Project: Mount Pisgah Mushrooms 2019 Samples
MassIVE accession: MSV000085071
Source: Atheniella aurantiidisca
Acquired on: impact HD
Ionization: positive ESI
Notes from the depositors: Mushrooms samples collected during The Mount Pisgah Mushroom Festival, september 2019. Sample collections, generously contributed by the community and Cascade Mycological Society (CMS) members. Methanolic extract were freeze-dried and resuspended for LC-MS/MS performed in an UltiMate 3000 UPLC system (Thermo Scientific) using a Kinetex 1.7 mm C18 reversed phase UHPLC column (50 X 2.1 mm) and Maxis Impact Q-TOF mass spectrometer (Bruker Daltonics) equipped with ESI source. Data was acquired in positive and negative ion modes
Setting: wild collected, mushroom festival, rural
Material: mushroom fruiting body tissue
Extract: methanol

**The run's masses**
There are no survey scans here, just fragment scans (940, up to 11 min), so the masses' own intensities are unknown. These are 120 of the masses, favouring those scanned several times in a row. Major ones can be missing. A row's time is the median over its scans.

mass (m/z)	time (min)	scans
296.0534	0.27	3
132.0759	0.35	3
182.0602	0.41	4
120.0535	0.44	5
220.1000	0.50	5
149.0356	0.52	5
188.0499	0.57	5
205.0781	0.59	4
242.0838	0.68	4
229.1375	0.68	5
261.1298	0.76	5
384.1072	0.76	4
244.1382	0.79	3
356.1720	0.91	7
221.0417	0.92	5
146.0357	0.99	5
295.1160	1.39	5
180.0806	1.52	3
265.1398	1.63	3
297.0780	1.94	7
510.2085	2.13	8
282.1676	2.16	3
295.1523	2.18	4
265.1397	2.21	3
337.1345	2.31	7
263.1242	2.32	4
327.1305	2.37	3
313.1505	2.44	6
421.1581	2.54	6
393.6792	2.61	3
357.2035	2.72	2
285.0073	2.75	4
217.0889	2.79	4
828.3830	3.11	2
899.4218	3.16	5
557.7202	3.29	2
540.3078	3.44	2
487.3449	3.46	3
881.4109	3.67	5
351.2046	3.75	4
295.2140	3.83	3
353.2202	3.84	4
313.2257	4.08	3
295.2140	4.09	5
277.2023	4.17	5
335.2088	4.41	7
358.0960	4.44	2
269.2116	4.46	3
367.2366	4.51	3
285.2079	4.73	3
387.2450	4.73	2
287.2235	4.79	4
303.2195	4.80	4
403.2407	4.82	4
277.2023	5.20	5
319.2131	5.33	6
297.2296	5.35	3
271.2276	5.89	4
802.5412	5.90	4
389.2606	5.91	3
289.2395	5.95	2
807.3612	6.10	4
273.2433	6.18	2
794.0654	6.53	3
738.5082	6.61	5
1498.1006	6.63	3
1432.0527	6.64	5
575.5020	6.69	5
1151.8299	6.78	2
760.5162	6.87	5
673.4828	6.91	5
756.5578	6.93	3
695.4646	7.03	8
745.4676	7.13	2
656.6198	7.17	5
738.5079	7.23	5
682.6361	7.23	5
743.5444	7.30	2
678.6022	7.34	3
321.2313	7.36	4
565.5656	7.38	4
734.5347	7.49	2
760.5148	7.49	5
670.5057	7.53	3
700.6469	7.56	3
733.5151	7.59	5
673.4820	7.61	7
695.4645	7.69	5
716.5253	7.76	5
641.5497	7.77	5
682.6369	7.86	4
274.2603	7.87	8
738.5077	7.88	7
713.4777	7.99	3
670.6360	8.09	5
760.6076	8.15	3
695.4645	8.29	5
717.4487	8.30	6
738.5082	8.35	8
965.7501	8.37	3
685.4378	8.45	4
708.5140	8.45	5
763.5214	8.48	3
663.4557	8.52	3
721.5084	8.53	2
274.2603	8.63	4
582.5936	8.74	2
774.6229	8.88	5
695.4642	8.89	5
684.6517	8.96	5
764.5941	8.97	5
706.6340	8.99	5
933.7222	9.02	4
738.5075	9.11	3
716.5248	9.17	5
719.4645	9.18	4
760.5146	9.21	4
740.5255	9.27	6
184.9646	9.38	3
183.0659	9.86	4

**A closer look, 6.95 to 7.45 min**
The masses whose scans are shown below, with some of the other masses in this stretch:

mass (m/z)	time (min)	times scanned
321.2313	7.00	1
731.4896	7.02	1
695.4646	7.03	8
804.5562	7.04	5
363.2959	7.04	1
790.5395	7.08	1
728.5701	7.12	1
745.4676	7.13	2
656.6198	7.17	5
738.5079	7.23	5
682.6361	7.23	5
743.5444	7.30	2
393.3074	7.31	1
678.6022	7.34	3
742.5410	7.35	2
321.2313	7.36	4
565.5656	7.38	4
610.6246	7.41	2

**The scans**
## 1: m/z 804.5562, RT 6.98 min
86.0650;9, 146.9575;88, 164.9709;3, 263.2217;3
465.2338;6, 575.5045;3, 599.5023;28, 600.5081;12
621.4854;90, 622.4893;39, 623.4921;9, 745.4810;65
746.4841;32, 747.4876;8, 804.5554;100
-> Tentatively the lipid PC 36:4 (C44H80NO8P, [M+Na]+). This scan alone may not settle the call. Estimated probability 0.58.
Peaks:
  m/z 745.4810 C41H71NaO8P+
  m/z 804.5554 precursor

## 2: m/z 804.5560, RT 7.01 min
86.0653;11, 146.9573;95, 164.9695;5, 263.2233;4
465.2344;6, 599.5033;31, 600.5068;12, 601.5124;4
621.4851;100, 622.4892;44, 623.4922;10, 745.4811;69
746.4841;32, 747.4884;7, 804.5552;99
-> Tentatively the lipid PC 36:4 (C44H80NO8P, [M+Na]+). This scan alone may not settle the call. Estimated probability 0.58.
Peaks:
  m/z 745.4811 C41H71NaO8P+
  m/z 804.5552 precursor

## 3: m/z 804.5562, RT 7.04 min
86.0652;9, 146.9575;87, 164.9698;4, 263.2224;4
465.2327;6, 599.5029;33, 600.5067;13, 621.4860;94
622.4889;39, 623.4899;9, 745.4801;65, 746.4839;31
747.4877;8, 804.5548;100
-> Tentatively the lipid PC 36:4 (C44H80NO8P, [M+Na]+). This scan alone may not settle the call. Estimated probability 0.58.
Peaks:
  m/z 745.4801 C41H71NaO8P+
  m/z 804.5548 precursor

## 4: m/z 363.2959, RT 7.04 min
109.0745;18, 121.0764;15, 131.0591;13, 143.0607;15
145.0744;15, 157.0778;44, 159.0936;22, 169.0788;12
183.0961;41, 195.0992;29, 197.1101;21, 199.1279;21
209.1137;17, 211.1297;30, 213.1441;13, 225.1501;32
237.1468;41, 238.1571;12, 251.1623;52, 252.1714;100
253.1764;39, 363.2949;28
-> Low-mass fragments fit 143.0607 C9H7N2+, 121.0764 C7H9N2+.

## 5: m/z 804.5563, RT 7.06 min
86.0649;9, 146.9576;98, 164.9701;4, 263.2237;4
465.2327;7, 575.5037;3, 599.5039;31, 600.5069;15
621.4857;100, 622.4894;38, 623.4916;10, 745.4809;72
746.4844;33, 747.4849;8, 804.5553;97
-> Tentatively the lipid PC 36:4 (C44H80NO8P, [M+Na]+). This scan alone may not settle the call. Estimated probability 0.54.
Peaks:
  m/z 745.4809 C41H71NaO8P+
  m/z 804.5553 precursor

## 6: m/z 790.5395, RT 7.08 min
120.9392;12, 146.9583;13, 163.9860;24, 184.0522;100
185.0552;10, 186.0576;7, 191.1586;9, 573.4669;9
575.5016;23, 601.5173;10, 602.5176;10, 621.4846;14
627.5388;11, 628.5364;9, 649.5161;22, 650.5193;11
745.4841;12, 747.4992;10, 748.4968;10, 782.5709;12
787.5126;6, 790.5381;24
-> Tentatively the lipid PE 40:7 (C45H76NO8P, [M+H]+). Estimated probability 0.58.
Peaks:
  m/z 575.5016 C37H67O4+
  m/z 601.5173 C39H69O4+
  m/z 627.5388 C44H69NO+•
  m/z 745.4841 C43H70O8P+
  m/z 747.4992 C43H72O8P+
  m/z 790.5381 precursor

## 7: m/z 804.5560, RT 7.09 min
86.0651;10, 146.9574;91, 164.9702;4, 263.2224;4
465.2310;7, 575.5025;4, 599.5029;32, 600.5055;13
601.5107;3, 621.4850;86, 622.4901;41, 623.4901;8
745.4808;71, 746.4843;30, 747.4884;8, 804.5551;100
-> Ion formula probably C44H80NNaO8P+. This scan alone may not settle the call. Estimated probability 0.68.
Peaks:
  m/z 263.2224 C14H31O4+
  m/z 745.4808 C41H71NaO8P+
  m/z 804.5551 precursor

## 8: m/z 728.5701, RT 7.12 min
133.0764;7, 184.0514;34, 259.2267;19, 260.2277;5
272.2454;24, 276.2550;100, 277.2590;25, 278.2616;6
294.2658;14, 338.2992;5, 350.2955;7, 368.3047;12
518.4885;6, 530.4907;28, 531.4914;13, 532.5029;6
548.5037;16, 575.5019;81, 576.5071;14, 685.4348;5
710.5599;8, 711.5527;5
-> Ion formula probably C41H78NO9+. Estimated probability 0.70.
Peaks:
  m/z 184.0514 C12H8O2+•
  m/z 259.2267 C15H31O3+
  m/z 548.5037 C35H66NO3+
  m/z 575.5019 C37H67O4+
  m/z 710.5599 C41H76NO8+

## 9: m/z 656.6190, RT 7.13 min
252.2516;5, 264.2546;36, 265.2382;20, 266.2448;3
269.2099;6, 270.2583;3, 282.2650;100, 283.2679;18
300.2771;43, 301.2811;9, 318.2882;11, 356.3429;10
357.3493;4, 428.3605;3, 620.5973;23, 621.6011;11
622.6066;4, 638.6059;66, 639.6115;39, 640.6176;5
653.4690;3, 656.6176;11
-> Ion formula probably C40H82NO5+. Some main peaks are unassigned, so the spectrum may be mixed.

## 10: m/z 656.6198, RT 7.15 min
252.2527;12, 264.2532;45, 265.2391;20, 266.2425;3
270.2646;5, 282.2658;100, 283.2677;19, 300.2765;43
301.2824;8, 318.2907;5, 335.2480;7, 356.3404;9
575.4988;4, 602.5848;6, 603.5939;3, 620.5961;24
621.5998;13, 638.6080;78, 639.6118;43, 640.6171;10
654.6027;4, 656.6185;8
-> Ion formula probably C40H82NO5+. Some main peaks are unassigned, so the spectrum may be mixed.

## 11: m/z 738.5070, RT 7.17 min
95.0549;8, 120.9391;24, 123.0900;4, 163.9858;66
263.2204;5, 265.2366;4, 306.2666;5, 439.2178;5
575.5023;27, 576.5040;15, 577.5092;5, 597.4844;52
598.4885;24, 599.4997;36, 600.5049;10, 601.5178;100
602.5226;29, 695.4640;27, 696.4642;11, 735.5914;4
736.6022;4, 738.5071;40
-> Ion formula probably C41H73NO8P+. This scan alone may not settle the call.

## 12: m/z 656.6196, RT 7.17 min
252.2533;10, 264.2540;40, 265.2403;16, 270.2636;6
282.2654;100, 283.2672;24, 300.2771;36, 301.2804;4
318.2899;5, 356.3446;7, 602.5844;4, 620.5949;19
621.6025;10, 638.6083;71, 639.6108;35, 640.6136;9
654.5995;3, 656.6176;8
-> Ion formula probably C40H82NO5+. Some main peaks are unassigned, so the spectrum may be mixed.

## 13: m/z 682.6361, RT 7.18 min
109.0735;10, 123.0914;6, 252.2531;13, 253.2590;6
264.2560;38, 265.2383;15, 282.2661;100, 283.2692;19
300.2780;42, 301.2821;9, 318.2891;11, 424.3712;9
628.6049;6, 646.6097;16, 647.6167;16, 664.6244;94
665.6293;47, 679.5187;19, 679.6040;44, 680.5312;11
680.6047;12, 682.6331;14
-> Ion formula probably C42H84NO5+. Some main peaks are unassigned, so the spectrum may be mixed.

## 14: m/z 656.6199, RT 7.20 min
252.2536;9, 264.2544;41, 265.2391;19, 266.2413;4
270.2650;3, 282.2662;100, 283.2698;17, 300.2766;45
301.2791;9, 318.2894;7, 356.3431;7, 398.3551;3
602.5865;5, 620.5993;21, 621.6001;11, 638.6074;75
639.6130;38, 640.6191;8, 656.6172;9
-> Ion formula probably C40H82NO5+. Some main peaks are unassigned, so the spectrum may be mixed.

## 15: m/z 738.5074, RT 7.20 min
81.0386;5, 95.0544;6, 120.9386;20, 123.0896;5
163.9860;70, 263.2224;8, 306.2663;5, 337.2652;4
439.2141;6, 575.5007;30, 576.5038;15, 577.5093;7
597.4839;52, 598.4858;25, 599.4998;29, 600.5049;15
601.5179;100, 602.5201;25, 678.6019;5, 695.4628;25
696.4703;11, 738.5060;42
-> Ion C41H73NO8P+, likely [M+H]+ of C41H72NO8P; structure open. This scan alone may not settle the call. Estimated probability 0.72.
Peaks:
  m/z 263.2224 C14H31O4+
  m/z 575.5007 C37H67O4+
  m/z 601.5179 C39H69O4+
  m/z 695.4628 C39H68O8P+
  m/z 696.4703 C39H69O8P+•
  m/z 738.5060 precursor

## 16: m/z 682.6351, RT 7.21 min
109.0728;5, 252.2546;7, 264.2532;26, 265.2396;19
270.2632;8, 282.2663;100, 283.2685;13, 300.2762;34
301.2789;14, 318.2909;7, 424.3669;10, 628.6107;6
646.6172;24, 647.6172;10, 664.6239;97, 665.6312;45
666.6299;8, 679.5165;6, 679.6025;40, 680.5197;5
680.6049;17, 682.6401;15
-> Ion formula probably C42H84NO5+. Some main peaks are unassigned, so the spectrum may be mixed.

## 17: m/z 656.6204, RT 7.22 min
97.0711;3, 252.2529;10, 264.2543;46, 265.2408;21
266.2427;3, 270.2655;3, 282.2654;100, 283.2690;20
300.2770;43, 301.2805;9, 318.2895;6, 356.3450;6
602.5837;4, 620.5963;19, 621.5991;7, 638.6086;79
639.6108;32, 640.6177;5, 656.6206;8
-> Ion formula probably C40H82NO5+. Some main peaks are unassigned, so the spectrum may be mixed.

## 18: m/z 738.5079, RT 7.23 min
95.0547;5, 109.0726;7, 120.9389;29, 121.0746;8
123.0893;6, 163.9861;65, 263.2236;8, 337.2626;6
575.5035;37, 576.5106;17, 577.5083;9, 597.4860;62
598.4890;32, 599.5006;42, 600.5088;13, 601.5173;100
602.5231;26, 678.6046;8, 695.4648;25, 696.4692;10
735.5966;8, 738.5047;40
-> Ion formula probably C41H73NO8P+. This scan alone may not settle the call. Estimated probability 0.76.
Peaks:
  m/z 575.5035 C37H67O4+
  m/z 599.5006 C39H67O4+
  m/z 601.5173 C39H69O4+
  m/z 695.4648 C39H68O8P+
  m/z 738.5047 precursor

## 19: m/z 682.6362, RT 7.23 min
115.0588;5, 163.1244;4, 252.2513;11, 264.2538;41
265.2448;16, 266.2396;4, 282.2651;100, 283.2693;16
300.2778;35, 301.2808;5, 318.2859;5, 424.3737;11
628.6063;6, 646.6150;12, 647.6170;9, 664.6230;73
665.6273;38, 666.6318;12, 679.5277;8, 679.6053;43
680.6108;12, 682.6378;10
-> Ion formula probably C42H84NO5+. Some main peaks are unassigned, so the spectrum may be mixed.

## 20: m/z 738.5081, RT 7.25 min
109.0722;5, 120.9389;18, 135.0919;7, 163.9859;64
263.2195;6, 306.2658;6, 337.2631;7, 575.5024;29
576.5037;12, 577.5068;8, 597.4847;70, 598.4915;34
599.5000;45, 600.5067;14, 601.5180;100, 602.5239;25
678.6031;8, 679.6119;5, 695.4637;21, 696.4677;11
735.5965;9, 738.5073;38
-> Ion formula probably C41H73NO8P+. This scan alone may not settle the call. Estimated probability 0.77.
Peaks:
  m/z 575.5024 C37H67O4+
  m/z 601.5180 C39H69O4+
  m/z 695.4637 C39H68O8P+
  m/z 738.5073 precursor

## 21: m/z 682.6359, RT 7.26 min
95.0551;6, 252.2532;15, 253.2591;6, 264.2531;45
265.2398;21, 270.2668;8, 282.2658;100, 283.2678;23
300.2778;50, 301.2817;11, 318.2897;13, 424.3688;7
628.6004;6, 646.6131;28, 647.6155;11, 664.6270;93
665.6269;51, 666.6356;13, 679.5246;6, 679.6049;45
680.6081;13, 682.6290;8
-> Ion formula probably C42H84NO5+.

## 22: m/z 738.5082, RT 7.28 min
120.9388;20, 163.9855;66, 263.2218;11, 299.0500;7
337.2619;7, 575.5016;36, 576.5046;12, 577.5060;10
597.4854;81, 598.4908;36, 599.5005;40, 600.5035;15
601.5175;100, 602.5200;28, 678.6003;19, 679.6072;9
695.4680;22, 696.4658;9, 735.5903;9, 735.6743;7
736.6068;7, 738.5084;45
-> Ion formula probably C41H73NO8P+. This scan alone may not settle the call.

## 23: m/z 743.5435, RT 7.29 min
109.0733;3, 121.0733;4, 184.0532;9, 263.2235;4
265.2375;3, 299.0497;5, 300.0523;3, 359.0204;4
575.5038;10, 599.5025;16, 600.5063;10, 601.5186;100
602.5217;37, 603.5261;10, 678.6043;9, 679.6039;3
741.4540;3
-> Ion formula C41H77NO8P+; adduct and structure open. Estimated probability 0.95. Class: Glycerophospholipids. The selected precursor is its M+1 isotope peak.

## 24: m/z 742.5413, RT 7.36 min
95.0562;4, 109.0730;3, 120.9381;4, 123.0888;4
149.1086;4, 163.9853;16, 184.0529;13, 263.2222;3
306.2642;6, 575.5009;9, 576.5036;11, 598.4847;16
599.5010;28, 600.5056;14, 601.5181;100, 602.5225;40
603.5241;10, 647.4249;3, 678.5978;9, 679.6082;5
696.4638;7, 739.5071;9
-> Level 3: PE 36:3 | C41H76NO8P | [M+H]+.
Peaks:
  m/z 306.2642 C16H36NO4+
  m/z 575.5009 C37H67O4+
  m/z 598.4847 C38H64NO4+
  m/z 599.5010 C39H67O4+
  m/z 601.5181 C39H69O4+

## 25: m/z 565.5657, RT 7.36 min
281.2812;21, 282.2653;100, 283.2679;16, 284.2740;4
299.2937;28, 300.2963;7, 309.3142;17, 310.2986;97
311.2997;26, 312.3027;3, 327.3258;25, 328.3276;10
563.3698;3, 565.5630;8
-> Candidate ion formulas, none certain: C36H73N2O2+ 0.15.

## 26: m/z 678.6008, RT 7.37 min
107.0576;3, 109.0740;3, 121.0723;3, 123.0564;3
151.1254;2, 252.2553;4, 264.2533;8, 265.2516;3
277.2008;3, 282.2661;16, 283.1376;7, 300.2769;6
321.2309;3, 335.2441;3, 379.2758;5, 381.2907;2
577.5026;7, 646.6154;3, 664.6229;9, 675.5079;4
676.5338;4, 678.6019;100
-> Ion formula C40H81NNaO5+; adduct and structure open. This ion alone may not settle the call.

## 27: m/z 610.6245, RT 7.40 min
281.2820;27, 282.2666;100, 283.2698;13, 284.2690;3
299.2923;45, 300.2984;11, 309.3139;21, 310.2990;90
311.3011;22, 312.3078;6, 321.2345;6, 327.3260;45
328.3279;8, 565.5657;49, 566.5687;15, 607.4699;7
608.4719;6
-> Mass differences fit C2H7N to 565.5657. Candidate ion formulas, none certain: C38H80N3O2+ 0.30.

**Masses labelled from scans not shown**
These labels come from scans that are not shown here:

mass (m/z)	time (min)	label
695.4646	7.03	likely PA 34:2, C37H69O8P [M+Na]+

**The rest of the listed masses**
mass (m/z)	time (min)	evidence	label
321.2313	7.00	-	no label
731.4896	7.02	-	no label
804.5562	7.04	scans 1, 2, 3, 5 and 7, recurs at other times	tentatively PC 36:4, C44H80NO8P [M+Na]+ (perhaps background, or a peak's tail)
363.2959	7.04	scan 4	no label
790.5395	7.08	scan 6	tentatively PE 40:7, C45H76NO8P [M+H]+
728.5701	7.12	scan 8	tentatively C41H78NO9+
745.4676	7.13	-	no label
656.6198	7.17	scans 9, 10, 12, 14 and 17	tentatively C40H82NO5+ (the spectrum may be mixed)
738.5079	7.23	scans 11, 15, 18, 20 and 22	probably C41H72NO8P [M+H]+
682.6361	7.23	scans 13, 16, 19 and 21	tentatively C42H84NO5+ (the spectrum may be mixed)
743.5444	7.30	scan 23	perhaps an isotope peak of C41H77NO8P+
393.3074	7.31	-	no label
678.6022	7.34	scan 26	probably C40H81NNaO5+
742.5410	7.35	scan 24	PE 36:3, C41H76NO8P [M+H]+
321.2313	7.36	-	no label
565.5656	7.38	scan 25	no label
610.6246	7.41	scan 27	no label